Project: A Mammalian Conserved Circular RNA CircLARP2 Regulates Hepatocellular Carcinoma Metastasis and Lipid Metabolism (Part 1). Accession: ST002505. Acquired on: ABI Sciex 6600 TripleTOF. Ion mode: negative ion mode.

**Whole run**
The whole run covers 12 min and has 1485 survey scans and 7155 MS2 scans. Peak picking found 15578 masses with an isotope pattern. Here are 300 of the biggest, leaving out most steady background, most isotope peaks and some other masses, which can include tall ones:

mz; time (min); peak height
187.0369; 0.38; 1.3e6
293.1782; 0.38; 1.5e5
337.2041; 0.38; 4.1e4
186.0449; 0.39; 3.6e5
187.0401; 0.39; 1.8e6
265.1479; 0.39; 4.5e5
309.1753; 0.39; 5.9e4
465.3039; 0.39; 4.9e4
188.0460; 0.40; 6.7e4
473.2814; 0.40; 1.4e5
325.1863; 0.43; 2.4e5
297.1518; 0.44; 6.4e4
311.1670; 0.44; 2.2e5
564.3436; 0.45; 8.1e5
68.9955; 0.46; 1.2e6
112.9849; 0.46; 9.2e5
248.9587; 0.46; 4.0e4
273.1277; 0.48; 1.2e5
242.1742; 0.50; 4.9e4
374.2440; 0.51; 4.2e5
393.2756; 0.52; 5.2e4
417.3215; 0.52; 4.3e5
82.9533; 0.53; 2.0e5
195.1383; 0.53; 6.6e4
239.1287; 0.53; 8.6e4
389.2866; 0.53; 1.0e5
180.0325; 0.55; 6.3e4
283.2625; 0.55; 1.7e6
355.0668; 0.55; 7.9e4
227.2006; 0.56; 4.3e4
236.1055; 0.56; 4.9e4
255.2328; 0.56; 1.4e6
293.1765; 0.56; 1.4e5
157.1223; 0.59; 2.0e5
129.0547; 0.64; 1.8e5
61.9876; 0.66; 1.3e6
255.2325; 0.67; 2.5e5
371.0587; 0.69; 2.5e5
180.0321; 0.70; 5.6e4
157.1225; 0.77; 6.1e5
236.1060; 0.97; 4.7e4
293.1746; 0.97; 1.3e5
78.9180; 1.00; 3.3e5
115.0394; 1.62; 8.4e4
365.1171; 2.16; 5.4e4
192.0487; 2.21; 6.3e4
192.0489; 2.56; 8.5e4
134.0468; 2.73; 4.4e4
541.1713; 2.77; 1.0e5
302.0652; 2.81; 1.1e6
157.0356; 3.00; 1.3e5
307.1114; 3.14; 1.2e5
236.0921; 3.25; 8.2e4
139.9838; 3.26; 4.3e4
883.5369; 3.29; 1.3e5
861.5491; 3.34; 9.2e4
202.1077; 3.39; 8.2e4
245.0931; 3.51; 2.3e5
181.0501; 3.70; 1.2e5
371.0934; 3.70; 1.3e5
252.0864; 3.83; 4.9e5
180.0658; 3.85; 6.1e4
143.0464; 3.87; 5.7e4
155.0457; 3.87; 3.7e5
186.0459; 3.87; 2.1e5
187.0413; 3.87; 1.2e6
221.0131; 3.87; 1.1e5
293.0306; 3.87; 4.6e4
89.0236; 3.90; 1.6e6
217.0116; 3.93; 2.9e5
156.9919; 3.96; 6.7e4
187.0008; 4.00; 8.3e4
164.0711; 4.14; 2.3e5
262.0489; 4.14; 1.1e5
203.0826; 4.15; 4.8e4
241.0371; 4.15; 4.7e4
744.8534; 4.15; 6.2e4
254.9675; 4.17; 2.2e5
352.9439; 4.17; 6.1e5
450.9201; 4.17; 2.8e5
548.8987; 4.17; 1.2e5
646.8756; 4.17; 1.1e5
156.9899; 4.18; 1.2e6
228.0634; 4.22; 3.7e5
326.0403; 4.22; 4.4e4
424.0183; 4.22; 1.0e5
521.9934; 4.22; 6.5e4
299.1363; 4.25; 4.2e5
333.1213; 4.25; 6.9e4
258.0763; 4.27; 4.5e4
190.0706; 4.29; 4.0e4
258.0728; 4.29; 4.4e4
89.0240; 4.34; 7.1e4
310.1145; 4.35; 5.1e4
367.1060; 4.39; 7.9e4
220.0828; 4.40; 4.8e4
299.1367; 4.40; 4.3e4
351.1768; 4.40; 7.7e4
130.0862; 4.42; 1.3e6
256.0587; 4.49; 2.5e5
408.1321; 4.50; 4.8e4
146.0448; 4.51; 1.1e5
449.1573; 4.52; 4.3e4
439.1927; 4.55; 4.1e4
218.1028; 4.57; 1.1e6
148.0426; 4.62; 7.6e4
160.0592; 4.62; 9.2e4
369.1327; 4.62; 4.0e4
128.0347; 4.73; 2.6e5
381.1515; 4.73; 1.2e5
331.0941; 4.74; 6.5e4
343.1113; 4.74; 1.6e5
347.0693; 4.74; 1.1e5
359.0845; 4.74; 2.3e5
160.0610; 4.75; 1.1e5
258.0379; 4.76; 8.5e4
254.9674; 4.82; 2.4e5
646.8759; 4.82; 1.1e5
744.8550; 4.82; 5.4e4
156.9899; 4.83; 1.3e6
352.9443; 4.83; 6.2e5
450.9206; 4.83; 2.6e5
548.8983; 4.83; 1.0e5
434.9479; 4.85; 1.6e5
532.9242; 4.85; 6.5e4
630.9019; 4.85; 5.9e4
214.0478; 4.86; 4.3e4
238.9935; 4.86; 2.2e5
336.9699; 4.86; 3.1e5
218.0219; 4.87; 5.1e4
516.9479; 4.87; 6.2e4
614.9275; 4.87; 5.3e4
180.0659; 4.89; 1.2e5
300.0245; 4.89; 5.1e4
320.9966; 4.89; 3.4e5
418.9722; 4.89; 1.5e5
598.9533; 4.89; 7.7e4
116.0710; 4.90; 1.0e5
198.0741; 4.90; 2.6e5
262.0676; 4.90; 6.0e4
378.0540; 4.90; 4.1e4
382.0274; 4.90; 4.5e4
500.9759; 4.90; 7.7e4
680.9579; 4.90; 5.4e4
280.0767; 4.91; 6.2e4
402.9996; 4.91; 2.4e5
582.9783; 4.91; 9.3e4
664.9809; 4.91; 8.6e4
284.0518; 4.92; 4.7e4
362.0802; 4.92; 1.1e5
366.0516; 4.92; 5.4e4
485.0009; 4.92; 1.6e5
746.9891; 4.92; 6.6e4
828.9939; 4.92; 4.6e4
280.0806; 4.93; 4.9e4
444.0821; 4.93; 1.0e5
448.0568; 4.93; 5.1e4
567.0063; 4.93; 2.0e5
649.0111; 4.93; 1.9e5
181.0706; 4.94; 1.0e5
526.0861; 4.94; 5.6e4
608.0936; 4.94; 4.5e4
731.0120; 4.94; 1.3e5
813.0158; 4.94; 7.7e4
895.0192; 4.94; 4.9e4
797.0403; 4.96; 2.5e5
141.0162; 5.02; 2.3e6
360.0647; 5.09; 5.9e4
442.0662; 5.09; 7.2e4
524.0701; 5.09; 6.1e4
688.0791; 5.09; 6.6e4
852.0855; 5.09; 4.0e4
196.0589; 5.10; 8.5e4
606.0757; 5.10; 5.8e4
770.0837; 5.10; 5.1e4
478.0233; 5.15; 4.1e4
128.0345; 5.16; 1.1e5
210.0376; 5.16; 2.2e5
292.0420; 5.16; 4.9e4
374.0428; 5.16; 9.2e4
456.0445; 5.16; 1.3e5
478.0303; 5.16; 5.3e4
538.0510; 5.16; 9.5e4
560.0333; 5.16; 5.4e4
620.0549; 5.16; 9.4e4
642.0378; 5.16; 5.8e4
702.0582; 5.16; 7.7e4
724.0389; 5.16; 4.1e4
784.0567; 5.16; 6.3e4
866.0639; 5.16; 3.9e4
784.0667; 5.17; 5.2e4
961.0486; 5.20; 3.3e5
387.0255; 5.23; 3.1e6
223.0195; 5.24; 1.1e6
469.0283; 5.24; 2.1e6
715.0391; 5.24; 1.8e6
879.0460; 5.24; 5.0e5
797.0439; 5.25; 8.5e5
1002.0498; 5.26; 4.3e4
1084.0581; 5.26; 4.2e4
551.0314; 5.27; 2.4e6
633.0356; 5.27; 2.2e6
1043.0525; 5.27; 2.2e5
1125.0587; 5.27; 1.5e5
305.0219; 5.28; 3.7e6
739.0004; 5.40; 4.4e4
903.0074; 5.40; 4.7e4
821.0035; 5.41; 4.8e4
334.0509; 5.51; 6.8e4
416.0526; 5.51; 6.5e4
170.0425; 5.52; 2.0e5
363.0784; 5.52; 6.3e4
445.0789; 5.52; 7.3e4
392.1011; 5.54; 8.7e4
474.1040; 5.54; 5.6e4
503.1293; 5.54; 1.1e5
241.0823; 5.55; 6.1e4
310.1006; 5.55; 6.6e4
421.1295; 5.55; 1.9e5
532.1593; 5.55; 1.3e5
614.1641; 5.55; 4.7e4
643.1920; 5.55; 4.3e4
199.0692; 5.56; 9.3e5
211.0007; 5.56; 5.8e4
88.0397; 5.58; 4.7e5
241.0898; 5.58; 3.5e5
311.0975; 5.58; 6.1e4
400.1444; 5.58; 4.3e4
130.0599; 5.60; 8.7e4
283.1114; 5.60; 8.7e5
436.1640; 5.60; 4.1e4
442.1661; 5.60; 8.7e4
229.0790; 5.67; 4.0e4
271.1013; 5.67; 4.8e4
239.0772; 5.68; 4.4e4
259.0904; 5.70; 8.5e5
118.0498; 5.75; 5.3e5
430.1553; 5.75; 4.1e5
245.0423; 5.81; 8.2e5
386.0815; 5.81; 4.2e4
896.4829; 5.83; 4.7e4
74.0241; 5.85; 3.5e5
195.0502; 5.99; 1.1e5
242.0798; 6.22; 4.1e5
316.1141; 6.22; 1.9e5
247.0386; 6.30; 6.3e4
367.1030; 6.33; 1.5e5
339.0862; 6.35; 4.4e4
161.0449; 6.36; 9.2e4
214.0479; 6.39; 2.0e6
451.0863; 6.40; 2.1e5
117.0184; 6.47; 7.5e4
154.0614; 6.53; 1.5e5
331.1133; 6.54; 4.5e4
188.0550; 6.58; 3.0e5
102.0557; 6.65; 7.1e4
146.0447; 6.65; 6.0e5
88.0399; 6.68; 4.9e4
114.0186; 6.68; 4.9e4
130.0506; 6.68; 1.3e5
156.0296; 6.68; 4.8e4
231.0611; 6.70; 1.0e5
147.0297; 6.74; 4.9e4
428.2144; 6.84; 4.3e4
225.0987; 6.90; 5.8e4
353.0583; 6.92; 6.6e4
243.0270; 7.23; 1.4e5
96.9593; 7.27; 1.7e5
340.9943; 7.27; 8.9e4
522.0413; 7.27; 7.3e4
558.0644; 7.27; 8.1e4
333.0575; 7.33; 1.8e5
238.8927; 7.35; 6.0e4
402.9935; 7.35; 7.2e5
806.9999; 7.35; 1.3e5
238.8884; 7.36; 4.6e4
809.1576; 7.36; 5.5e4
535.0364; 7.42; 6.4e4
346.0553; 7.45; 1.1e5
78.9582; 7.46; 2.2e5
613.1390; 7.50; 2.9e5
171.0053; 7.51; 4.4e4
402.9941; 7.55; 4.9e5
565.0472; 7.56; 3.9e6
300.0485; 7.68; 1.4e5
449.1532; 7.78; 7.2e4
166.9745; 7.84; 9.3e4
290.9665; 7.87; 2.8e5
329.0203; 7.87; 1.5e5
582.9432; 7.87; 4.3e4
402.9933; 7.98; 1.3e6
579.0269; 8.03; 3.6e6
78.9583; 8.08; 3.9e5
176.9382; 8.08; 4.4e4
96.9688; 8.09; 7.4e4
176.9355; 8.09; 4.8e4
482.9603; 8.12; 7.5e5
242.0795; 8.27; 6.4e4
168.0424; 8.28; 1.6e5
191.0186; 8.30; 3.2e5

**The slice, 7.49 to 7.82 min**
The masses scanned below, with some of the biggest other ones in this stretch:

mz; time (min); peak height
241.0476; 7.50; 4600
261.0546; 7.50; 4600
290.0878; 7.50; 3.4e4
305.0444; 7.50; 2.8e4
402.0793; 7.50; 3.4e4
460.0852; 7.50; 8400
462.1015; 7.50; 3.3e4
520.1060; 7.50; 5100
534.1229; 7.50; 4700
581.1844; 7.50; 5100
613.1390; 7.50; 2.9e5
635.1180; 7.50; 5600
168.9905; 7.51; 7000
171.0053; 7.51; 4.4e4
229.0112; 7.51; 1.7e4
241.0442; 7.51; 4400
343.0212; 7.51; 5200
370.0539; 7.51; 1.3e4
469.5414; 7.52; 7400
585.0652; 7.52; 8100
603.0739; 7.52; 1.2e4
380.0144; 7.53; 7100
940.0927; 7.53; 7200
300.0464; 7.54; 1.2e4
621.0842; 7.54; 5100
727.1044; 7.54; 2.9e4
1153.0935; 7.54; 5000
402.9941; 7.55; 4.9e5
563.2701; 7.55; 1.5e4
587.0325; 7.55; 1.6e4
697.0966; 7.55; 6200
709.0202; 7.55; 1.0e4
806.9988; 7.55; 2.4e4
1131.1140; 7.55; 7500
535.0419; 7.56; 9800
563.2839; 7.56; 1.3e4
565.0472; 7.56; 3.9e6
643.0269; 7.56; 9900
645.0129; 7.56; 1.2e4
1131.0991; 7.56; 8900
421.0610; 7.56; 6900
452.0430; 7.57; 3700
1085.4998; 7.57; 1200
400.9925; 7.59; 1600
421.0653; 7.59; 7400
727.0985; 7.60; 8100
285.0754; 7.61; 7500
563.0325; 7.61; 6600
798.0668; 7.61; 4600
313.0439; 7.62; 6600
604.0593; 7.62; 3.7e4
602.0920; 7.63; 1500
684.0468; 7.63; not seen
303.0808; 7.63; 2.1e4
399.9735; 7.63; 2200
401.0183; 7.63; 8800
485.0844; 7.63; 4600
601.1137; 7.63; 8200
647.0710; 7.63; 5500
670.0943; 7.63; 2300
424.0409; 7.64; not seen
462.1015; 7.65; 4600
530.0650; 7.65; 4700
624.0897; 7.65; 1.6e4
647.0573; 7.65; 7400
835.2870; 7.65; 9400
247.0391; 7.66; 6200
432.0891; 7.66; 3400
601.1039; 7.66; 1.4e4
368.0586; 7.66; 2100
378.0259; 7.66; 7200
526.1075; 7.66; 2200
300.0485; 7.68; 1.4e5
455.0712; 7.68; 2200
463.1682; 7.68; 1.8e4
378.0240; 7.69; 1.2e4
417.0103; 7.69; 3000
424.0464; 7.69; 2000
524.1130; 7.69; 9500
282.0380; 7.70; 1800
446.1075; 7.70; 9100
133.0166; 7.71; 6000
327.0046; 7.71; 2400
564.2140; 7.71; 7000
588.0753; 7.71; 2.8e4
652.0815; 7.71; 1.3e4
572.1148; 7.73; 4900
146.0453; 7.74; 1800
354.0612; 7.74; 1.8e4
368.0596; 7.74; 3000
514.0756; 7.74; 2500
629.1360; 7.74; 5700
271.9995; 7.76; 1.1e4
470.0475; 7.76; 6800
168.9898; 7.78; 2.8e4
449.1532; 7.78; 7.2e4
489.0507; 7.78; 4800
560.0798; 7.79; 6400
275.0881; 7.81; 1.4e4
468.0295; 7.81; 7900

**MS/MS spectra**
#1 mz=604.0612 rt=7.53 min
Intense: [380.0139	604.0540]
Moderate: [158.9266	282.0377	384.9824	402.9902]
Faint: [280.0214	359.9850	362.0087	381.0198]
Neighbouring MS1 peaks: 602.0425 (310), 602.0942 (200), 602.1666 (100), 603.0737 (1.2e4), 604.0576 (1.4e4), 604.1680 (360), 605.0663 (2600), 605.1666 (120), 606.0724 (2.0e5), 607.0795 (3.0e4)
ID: Best ion formula, uncertain: C17H24N3O17P2-. Likely class: Pyrimidine nucleotides. A better scan would help confirm this.
Structure candidates for C17H25N3O17P2 [M-H]-, most likely first: CC(=O)NC1C(OP(=O)(O)OP(=O)(O)OCC2OC(n3ccc(=O)[nH]c3=O)C(O)C2O)OC(C=O)C(O)C1O, p=34%; none of these, p=66%

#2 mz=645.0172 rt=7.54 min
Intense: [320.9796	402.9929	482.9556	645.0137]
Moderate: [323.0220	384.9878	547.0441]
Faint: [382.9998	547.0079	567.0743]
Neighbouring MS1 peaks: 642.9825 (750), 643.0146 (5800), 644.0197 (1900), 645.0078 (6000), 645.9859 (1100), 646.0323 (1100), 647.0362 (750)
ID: Likely formula C15H25N2O20P3 ([M-H]-, ion C15H24N2O20P3-). Likely class: Pyrimidine nucleotides.
Structure candidates for C15H25N2O20P3 [M-H]-, most likely first: O=c1ccn(C2OC(COP(=O)(O)OP(=O)(O)OP(=O)(O)OC3OC(CO)C(O)C(O)C3O)C(O)C2O)c(=O)[nH]1, p=39%; O=c1ccn(C2OC(COP(=O)(O)OP(=O)(O)OC3OC(COP(=O)(O)O)C(O)C(O)C3O)C(O)C2O)c(=O)[nH]1 (in silico), p=4%; none of these, p=57%

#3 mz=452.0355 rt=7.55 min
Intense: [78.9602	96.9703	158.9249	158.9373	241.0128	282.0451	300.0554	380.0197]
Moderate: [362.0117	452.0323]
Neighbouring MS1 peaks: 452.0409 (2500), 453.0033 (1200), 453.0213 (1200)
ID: Likely inorganic or metal-containing ion.

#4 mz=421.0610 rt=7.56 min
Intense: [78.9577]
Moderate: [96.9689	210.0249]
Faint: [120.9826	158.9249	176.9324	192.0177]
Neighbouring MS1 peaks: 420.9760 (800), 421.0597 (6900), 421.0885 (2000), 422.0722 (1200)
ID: Likely inorganic or metal-containing ion.

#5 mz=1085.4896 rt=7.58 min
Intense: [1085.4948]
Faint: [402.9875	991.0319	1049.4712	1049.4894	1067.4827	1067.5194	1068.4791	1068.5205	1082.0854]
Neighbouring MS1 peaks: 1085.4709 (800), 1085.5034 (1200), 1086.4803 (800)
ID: Losses from the precursor: H2O to 1067.4827, 2 H2O to 1049.4712. Formula: undetermined. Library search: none.

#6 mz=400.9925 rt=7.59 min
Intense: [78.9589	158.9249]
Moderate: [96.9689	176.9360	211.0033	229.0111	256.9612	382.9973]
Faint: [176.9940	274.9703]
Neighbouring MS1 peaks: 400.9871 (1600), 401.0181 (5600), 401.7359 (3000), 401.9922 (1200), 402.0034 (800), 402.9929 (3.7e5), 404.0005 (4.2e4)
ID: Likely inorganic or metal-containing ion.

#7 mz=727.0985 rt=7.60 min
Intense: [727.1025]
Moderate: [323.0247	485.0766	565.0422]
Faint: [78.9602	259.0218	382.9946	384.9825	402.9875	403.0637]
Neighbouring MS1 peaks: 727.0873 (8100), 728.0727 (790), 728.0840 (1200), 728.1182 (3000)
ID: Tentatively O=c1ccn(C2OC(COP(=O)(O)OP(=O)(O)OC3OC(CO)C(OC4OC(CO)C(O)C(O)C4O)C(O)C3O)C(O)C2O)c(=O)[nH]1 or a related isomer (C21H34N2O22P2, [M-H]-).
Structure candidates for C21H34N2O22P2 [M-H]-, most likely first: O=c1ccn(C2OC(COP(=O)(O)OP(=O)(O)OC3OC(CO)C(OC4OC(CO)C(O)C(O)C4O)C(O)C3O)C(O)C2O)c(=O)[nH]1, p=18%; O=c1nc(OC2OC(CO)C(O)C(O)C2O)ccn1C1OC(COP(=O)(O)OP(=O)(O)OC2OC(CO)C(O)C(O)C2O)C(O)C1O (in silico), p=4%; O=c1ccn(C2OC(COP(=O)(OC3OC(CO)C(O)C(O)C3O)OP(=O)(O)OC3OC(CO)C(O)C(O)C3O)C(O)C2O)c(=O)[nH]1 (in silico), p=3%; none of these, p=75%

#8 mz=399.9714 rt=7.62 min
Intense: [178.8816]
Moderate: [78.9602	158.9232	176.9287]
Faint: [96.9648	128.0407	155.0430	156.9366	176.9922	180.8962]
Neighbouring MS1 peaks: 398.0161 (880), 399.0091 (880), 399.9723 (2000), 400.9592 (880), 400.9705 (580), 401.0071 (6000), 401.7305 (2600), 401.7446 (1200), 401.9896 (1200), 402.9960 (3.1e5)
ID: Likely inorganic or metal-containing ion.

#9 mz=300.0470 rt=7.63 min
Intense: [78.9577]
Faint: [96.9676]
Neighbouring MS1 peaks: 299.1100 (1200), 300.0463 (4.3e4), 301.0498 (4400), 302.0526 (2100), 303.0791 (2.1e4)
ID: Ion formula C8H15NO9P-; adduct and structure open. A better scan would help confirm this.

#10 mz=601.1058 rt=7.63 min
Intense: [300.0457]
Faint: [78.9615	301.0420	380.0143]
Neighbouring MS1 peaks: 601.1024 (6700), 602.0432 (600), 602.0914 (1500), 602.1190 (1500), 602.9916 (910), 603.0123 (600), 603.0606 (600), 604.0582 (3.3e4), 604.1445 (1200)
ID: Ion formula C16H31N2O18P2-; adduct and structure open.

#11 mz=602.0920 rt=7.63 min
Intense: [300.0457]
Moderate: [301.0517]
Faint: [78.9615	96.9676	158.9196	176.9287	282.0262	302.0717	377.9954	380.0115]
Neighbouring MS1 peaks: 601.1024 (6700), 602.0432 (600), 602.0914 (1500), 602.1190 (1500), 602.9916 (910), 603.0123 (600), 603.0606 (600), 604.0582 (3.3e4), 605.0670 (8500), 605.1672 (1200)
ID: Best ion formula, uncertain: C26H19ClF6N3O5-. The spectrum may be mixed.

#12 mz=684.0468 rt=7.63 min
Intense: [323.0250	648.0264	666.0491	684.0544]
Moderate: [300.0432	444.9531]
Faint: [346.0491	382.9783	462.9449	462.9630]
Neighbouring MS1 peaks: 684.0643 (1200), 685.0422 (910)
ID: Losses from the precursor: 2 H2O to 648.0264. Formula: undetermined. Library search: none.

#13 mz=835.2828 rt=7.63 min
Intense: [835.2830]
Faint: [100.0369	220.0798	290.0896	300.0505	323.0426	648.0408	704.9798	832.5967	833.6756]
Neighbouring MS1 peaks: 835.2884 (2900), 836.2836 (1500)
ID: Tentatively CC(=O)NC1C(O)CC(OC2C(O)C(CO)OC(OC3C(CO)OC(OC4C(O)C(O)OC(CO)C4O)C(O)C3O)C2NC(C)=O)(C(=O)O)OC1C(O)C(O)CO or a related isomer (C31H52N2O24, [M-H]-).

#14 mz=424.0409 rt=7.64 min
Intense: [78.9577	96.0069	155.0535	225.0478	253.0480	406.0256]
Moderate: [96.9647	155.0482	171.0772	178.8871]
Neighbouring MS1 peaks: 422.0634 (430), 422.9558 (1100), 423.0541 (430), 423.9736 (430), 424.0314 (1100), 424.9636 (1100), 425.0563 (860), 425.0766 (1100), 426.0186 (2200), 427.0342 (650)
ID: Best ion formula, uncertain: C11H16N5O9P2-.
Peak formulas, by exact mass: 171.0772 C7H11N2O3-
Structure candidates for C11H17N5O9P2 [M-H]-, most likely first: CNc1ncnc2c1ncn2C1CC(OP(=O)(O)O)C(COP(=O)(O)O)O1, p=38%; Nc1ncnc2c1ncn2C1OC(CCP(=O)(O)OP(=O)(O)O)C(O)C1O, p=3%; none of these, p=59%

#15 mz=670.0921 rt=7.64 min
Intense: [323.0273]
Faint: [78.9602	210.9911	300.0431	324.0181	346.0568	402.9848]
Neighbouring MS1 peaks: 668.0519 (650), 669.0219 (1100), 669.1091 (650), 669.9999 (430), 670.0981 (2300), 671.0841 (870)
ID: Best ion formula, uncertain: C19H26N7O16P2-. This ion alone may not settle the call.

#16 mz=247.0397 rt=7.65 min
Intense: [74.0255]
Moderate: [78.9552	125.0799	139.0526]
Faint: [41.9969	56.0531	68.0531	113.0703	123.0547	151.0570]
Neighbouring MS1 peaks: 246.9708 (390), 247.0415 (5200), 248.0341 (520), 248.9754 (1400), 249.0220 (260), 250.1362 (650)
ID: Ion formula C8H11N2O5S-; adduct and structure open. A better scan would help confirm this.

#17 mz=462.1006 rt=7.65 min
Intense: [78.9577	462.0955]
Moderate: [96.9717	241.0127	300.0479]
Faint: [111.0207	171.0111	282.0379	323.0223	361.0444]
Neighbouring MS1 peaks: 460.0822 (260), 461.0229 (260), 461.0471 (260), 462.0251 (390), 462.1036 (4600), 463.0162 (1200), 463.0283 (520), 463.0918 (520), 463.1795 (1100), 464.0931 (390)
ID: Losses from the precursor: C6H10O5 to 300.0479, C6H12O6 to 282.0379. Formula: undetermined. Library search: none.

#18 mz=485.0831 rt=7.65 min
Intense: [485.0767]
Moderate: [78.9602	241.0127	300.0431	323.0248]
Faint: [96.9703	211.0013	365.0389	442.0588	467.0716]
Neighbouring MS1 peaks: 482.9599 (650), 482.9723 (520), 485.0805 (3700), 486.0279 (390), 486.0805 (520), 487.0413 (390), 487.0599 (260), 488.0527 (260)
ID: Likely formula C15H23N2O14P ([M-H]-, ion C15H22N2O14P-). A better scan would help confirm this.
Peak formulas, by exact mass: 96.9703 H2O4P-; 211.0013 C5H8O7P-; 365.0389 C11H14N2O10P-; 467.0716 C15H20N2O13P-; 485.0767 precursor
Structure candidates for C15H23N2O14P [M-H]-, most likely first: O=c1ccn(C2OC(COP(=O)(O)OC3OC(CO)C(O)C(O)C3O)C(O)C2O)c(=O)[nH]1, p=12%; O=CC(O)C(O)C(O)C(CO)OP(=O)(O)OCC1OC(n2ccc(=O)[nH]c2=O)C(O)C1O, p=11%; O=c1ccn(C2OC(COP(=O)(O)OCC3OC(O)C(O)C(O)C3O)C(O)C2O)c(=O)[nH]1, p=9%; O=CC(OP(=O)(O)OCC1OC(n2ccc(=O)[nH]c2=O)C(O)C1O)C(O)C(O)C(O)CO, p=8%; O=c1ccn(C2OC(COP(=O)(O)OC3C(O)C(O)C(O)C(O)C3O)C(O)C2O)c(=O)[nH]1, p=5%; none of these, p=55%

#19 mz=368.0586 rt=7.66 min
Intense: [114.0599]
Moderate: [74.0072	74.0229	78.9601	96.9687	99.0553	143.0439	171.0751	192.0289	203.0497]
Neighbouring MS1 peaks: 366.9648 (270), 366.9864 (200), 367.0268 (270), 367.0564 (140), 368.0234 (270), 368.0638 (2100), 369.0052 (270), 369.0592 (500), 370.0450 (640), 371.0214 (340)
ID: Formula: undetermined. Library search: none.

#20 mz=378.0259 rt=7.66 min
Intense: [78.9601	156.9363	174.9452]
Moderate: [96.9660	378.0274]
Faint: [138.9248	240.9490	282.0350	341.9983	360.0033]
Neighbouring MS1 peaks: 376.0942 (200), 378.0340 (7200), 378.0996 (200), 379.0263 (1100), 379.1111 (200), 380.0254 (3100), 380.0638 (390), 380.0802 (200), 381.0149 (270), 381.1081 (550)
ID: Likely inorganic or metal-containing ion.

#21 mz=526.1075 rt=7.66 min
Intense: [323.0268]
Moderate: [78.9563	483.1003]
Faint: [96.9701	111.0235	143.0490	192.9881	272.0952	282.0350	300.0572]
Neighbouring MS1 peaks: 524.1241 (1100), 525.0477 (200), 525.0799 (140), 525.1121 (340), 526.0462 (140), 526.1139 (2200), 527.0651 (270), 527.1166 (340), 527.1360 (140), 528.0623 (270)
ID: Losses from the precursor: HNCO to 483.1003, C8H13NO5 to 323.0268. Formula: undetermined. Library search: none.

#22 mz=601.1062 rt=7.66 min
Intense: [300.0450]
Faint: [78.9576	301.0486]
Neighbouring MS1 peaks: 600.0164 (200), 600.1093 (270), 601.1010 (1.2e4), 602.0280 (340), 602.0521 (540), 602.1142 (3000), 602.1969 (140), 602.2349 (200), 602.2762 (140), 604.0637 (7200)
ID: Ion formula C16H31N2O18P2-; adduct and structure open. Likely class: Organooxygen compounds.

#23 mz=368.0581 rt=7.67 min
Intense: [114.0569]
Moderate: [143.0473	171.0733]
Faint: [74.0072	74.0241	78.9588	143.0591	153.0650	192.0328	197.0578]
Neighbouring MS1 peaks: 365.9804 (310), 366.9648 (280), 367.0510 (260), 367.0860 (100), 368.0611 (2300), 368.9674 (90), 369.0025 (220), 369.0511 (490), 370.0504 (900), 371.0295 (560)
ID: Low-mass fragments fit 114.0569 C5H8NO2-, 74.0241 C2H4NO2-. Formula: undetermined. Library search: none.

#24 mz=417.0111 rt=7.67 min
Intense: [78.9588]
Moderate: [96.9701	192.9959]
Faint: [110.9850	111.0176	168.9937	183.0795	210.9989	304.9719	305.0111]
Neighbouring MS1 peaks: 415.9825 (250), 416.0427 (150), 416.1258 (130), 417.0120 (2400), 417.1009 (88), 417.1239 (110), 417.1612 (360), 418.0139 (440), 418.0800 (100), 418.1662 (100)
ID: Best ion formula, uncertain: C10H15N2O12P2-.
Peak formulas, by exact mass: 78.9588 O3P-; 96.9701 H2O4P-; 110.9850 CH4O4P-; 168.9937 C2H7N2O3P2-; 305.0111 C9H11N2O6P2-
Structure candidates for C10H16N2O12P2 [M-H]-, most likely first: COP(=O)(O)OP(=O)(O)OCC1OC(n2ccc(=O)[nH]c2=O)C(O)C1O, p=14%; COP(=O)(O)OC1C(COP(=O)(O)O)OC(n2ccc(=O)[nH]c2=O)C1O, p=11%; CC1(O)C(O)C(COP(=O)(O)OP(=O)(O)O)OC1n1ccc(=O)[nH]c1=O, p=4%; none of these, p=71%

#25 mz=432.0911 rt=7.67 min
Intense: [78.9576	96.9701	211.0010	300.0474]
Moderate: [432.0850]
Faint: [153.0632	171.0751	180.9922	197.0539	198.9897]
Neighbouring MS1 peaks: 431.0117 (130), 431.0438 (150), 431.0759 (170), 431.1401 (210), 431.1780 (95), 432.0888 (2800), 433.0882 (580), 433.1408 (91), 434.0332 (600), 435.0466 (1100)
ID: Likely formula C13H24NO13P ([M-H]-, ion C13H23NO13P-). Likely class: Organooxygen compounds.
Peak formulas, by exact mass: 96.9701 H2O4P-; 180.9922 C7H4NO3P-•; 211.0010 C5H8O7P-; 300.0474 C8H15NO9P-

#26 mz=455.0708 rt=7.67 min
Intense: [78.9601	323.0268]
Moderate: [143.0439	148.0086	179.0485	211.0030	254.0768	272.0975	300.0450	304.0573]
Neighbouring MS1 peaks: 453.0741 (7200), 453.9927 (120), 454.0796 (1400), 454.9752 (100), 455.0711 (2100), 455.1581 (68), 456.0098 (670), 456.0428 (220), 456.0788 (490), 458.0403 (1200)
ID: Likely formula C14H21N2O13P ([M-H]-, ion C14H20N2O13P-).
Peak formulas, by exact mass: 179.0485 C6H12O4P-; 304.0573 C11H15NO7P-; 323.0268 C9H12N2O9P-
Structure candidates for C14H21N2O13P [M-H]-, most likely first: O=c1ccn(C2OC(COP(=O)(O)OC3OCC(O)C(O)C3O)C(O)C2O)c(=O)[nH]1, p=10%; none of these, p=90%

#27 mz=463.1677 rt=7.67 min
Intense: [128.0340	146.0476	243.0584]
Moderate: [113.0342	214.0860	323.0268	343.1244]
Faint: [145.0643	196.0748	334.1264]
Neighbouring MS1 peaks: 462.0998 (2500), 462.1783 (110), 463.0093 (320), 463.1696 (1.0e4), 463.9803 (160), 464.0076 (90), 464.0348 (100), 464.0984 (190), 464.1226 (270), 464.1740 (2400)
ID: Likely formula C17H28N4O11 ([M-H]-, ion C17H27N4O11-).
Peak formulas, by exact mass: 146.0476 C8H6N2O-•; 214.0860 C13H12NO2-; 243.0584 C4H11N4O8-
Structure candidates for C17H28N4O11 [M-H]-, most likely first: CC(=O)NC1C(NC(=O)CC(N)C(=O)NC(CCC(=O)O)C(=O)O)OC(CO)C(O)C1O (in silico), p=11%; none of these, p=89%

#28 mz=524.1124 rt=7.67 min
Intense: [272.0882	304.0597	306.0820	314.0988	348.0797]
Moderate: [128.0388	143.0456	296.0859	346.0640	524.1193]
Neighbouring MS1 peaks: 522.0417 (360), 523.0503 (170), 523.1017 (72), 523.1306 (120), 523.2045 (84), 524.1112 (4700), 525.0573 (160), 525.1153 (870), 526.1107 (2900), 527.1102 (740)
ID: Losses from the precursor: C6H8O6 to 348.0797. Low-mass fragments fit 143.0456 C5H7N2O3-. Formula: undetermined. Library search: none.

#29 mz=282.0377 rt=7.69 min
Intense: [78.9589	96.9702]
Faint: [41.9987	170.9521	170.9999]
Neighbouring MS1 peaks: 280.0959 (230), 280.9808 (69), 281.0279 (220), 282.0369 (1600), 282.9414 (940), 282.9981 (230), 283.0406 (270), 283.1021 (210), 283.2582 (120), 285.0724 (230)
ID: Ion formula C8H13NO8P-; adduct and structure open. This ion alone may not settle the call.
Peak formulas, by exact mass: 41.9987 CNO-; 78.9589 O3P-; 96.9702 H2O4P-

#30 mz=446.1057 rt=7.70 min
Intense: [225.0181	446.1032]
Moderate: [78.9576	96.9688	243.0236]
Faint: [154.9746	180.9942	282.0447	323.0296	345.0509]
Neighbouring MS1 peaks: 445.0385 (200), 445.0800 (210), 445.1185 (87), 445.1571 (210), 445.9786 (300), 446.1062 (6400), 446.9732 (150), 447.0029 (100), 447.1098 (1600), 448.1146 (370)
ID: Likely formula C14H26NO13P ([M-H]-, ion C14H25NO13P-).
Peak formulas, by exact mass: 96.9688 H2O4P-; 154.9746 C2H4O6P-; 282.0447 C8H12NO10-; 446.1032 precursor

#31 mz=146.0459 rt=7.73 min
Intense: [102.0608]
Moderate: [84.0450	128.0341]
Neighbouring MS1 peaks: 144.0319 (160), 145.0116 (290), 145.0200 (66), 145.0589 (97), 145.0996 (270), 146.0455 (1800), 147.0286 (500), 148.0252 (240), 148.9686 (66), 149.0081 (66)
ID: Best ion formula, uncertain: C5H8NO4-. May be an in-source fragment.
Peak formulas, by exact mass: 84.0450 C4H6NO-; 128.0341 C5H6NO3-

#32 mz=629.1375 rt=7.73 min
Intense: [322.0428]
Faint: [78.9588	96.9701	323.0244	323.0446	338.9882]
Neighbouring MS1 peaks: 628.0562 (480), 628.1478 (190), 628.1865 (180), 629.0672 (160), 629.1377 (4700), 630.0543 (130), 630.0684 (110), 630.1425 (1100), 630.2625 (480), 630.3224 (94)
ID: Likely formula C20H31N4O17P ([M-H]-, ion C20H30N4O17P-).
Structure candidates for C20H31N4O17P [M-H]-, most likely first: CMP-N-glycoloyl-beta-neuraminic acid, Nc1ccn(C2OC(COP(=O)(O)OC3(C(=O)O)CC(O)C(NC(=O)CO)C(C(O)C(O)CO)O3)C(O)C2O)c(=O)n1, p=49%; Nc1ccn(C2OC(COP(=O)(O)OCC(O)C(O)C3OC(O)(C(=O)O)CC(O)C3NC(=O)CO)C(O)C2O)c(=O)n1, p=4%; CC(=O)NC1C(O)CC(OOP(=O)(O)OCC2OC(n3ccc(N)nc3=O)C(O)C2O)(C(=O)O)OC1C(O)C(O)CO, p=3%; none of these, p=44%

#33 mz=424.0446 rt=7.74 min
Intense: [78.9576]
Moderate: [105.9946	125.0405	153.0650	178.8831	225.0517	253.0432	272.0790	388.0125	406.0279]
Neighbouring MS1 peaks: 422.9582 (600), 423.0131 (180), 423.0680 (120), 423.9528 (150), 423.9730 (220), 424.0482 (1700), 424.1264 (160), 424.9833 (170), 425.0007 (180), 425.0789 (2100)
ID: Best ion formula, uncertain: C11H16N5O9P2-. A better scan would help confirm this.

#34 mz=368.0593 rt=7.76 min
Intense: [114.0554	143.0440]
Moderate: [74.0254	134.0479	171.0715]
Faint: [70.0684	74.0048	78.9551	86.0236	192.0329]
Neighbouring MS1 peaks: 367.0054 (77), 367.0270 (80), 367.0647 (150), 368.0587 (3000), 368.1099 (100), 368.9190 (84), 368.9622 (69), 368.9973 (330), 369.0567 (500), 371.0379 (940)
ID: Low-mass fragments fit 114.0554 C5H8NO2-, 86.0236 C3H4NO2-, 74.0254 C2H4NO2-. Formula: undetermined. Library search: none.

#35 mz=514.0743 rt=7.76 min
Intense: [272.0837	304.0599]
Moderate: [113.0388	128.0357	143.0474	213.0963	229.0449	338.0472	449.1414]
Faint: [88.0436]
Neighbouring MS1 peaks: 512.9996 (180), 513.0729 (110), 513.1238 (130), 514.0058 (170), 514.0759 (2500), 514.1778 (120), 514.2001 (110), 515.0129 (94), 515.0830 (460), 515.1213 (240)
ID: Low-mass fragments fit 128.0357 C5H6NO3-, 113.0388 C9H5-. Formula: undetermined. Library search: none.

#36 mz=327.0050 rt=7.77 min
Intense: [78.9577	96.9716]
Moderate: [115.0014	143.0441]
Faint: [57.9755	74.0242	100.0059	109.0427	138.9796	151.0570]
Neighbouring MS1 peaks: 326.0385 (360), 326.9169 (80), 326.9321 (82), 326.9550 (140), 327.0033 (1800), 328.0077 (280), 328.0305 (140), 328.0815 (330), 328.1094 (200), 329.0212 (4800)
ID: Low-mass fragments fit 74.0242 C2H4NO2-. Formula: undetermined. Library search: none.

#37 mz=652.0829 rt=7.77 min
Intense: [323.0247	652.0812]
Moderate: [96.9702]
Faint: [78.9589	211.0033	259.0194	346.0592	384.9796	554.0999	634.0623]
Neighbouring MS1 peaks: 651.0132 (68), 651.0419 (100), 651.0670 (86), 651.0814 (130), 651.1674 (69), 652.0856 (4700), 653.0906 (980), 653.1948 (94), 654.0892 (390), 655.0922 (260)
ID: Best ion formula, uncertain: C19H24N7O15P2-.
Peak formulas, by exact mass: 78.9589 O3P-; 96.9702 H2O4P-; 652.0812 precursor

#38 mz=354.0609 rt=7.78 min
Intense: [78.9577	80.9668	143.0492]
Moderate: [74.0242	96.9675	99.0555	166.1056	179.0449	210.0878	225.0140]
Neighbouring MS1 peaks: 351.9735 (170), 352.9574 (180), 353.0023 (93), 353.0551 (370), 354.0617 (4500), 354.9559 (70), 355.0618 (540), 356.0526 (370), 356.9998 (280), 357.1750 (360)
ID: Best ion formula, uncertain: C10H16N3O9S-.
Peak formulas, by exact mass: 74.0242 C2H4NO2-; 99.0555 C4H7N2O-; 179.0449 C8H7N2O3-; 210.0878 C9H12N3O3-; 225.0140 C8H5N2O6-
Structure candidates for C10H17N3O9S [M-H]-, most likely first: Glutathionesulfonic acid, NC(CCC(=O)NC(CS(=O)(=O)O)C(=O)NCC(=O)O)C(=O)O, p=20%; NC(CCC(=O)NC(COOOS)C(=O)NCC(=O)O)C(=O)O, p=4%; none of these, p=76%

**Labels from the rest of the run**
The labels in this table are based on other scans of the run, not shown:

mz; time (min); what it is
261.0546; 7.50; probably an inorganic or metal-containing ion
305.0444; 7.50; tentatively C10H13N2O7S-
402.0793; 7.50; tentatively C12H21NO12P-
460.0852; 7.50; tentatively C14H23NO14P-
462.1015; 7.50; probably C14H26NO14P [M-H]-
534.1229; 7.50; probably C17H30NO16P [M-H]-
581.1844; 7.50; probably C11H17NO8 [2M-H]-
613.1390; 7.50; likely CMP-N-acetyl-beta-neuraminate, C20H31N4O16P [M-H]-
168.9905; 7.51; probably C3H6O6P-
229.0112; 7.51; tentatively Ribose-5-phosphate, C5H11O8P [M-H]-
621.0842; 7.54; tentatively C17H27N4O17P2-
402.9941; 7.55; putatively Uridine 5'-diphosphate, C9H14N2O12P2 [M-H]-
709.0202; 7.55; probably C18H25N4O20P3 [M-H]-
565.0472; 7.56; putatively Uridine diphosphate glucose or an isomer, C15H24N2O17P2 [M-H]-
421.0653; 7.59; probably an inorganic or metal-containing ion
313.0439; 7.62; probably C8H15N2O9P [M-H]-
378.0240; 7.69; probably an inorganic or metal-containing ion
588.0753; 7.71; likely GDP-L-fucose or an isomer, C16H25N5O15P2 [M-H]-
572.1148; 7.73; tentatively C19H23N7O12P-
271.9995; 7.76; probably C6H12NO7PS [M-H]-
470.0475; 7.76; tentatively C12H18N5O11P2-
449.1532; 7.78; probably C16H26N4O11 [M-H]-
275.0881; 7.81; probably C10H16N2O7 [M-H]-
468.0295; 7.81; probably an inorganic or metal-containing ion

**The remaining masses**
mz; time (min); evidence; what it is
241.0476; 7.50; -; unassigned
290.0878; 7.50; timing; probably [M-H]- of the molecule that gives 581.1844 (C11H17NO8)
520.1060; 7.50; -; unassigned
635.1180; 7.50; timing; probably [M+Na-2H]- of the molecule that gives 613.1390 (likely CMP-N-acetyl-beta-neuraminate)
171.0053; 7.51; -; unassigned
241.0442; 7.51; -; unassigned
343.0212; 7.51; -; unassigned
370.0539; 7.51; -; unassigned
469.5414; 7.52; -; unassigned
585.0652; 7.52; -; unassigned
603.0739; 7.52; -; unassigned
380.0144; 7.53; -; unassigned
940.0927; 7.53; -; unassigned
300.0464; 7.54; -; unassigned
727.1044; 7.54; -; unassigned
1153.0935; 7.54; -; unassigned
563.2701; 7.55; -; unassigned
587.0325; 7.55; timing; probably [M+Na-2H]- of the molecule that gives 565.0472 (putatively Uridine diphosphate glucose or an isomer)
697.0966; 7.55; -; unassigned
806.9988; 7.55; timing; probably [2M-H]- of the molecule that gives 402.9941 (putatively Uridine 5'-diphosphate)
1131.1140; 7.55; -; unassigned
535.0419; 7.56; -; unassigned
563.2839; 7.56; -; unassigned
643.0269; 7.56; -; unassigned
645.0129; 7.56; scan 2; probably C15H25N2O20P3 [M-H]-
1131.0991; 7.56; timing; probably [2M-H]- of the molecule that gives 565.0472 (putatively Uridine diphosphate glucose or an isomer)
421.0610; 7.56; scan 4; probably an inorganic or metal-containing ion
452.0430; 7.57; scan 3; probably an inorganic or metal-containing ion
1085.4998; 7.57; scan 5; unassigned
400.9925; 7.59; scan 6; probably an inorganic or metal-containing ion
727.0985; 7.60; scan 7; tentatively O=c1ccn(C2OC(COP(=O)(O)OP(=O)(O)OC3OC(CO)C(OC4OC(CO)C(O)C(O)C4O)C(O)C3O)C(O)C2O)c(=O)[nH]1 or an isomer, C21H34N2O22P2 [M-H]-
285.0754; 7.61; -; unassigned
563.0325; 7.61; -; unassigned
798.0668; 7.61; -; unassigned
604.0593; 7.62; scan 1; tentatively C17H24N3O17P2-
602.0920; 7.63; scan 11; tentatively C26H19ClF6N3O5- (the spectrum may be mixed)
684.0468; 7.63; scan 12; unassigned
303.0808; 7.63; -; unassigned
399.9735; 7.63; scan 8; probably an inorganic or metal-containing ion
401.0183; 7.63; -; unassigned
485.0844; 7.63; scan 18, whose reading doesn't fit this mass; unassigned
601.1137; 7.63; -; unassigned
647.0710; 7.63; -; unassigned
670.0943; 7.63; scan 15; tentatively C19H26N7O16P2-
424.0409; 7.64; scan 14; tentatively C11H16N5O9P2- (not in the survey scan, so doubtful)
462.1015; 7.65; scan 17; unassigned
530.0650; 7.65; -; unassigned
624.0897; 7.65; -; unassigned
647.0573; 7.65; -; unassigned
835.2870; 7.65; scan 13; tentatively CC(=O)NC1C(O)CC(OC2C(O)C(CO)OC(OC3C(CO)OC(OC4C(O)C(O)OC(CO)C4O)C(O)C3O)C2NC(C)=O)(C(=O)O)OC1C(O)C(O)CO or an isomer, C31H52N2O24 [M-H]-
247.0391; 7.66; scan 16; probably C8H11N2O5S-
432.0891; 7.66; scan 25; probably C13H24NO13P [M-H]-
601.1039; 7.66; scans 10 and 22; probably C16H31N2O18P2-
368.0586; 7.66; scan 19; unassigned
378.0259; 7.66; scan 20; probably an inorganic or metal-containing ion
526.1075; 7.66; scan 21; unassigned
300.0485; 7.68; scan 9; probably C8H15NO9P-
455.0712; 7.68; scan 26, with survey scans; probably an isotope peak of 453.0748, and not the ion that its scan alone suggests
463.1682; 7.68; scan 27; probably C17H28N4O11 [M-H]-
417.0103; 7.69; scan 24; tentatively C10H15N2O12P2-
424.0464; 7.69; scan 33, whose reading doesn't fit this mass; unassigned
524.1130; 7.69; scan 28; unassigned
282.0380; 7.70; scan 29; probably C8H13NO8P-
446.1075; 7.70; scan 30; probably C14H26NO13P [M-H]-
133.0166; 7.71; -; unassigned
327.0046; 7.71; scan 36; unassigned
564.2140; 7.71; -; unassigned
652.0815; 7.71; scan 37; tentatively C19H24N7O15P2-
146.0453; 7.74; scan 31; tentatively C5H8NO4-
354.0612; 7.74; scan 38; tentatively C10H16N3O9S-
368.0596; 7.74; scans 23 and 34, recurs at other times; unassigned (perhaps background, or a peak's tail)
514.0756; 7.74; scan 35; unassigned
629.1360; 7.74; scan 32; probably C20H31N4O17P [M-H]-
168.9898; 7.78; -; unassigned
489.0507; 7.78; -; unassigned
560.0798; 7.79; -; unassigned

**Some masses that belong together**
- At 7.50 min, 2 masses probably come from one molecule, likely CMP-N-acetyl-beta-neuraminate (C20H31N4O16P): 613.1390 [M-H]- and 635.1180 [M+Na-2H]-.
- At 7.50 min, 2 masses probably come from one molecule, C11H17NO8: 581.1844 [2M-H]- and 290.0878 [M-H]-.
- At 7.55 min, 2 masses probably come from one molecule, putatively Uridine 5'-diphosphate (C9H14N2O12P2): 402.9941 [M-H]- and 806.9988 [2M-H]-.
- At 7.56 min, 3 masses probably come from one molecule, putatively Uridine diphosphate glucose or an isomer (C15H24N2O17P2): 565.0472 [M-H]-, 587.0325 [M+Na-2H]- and 1131.0991 [2M-H]-.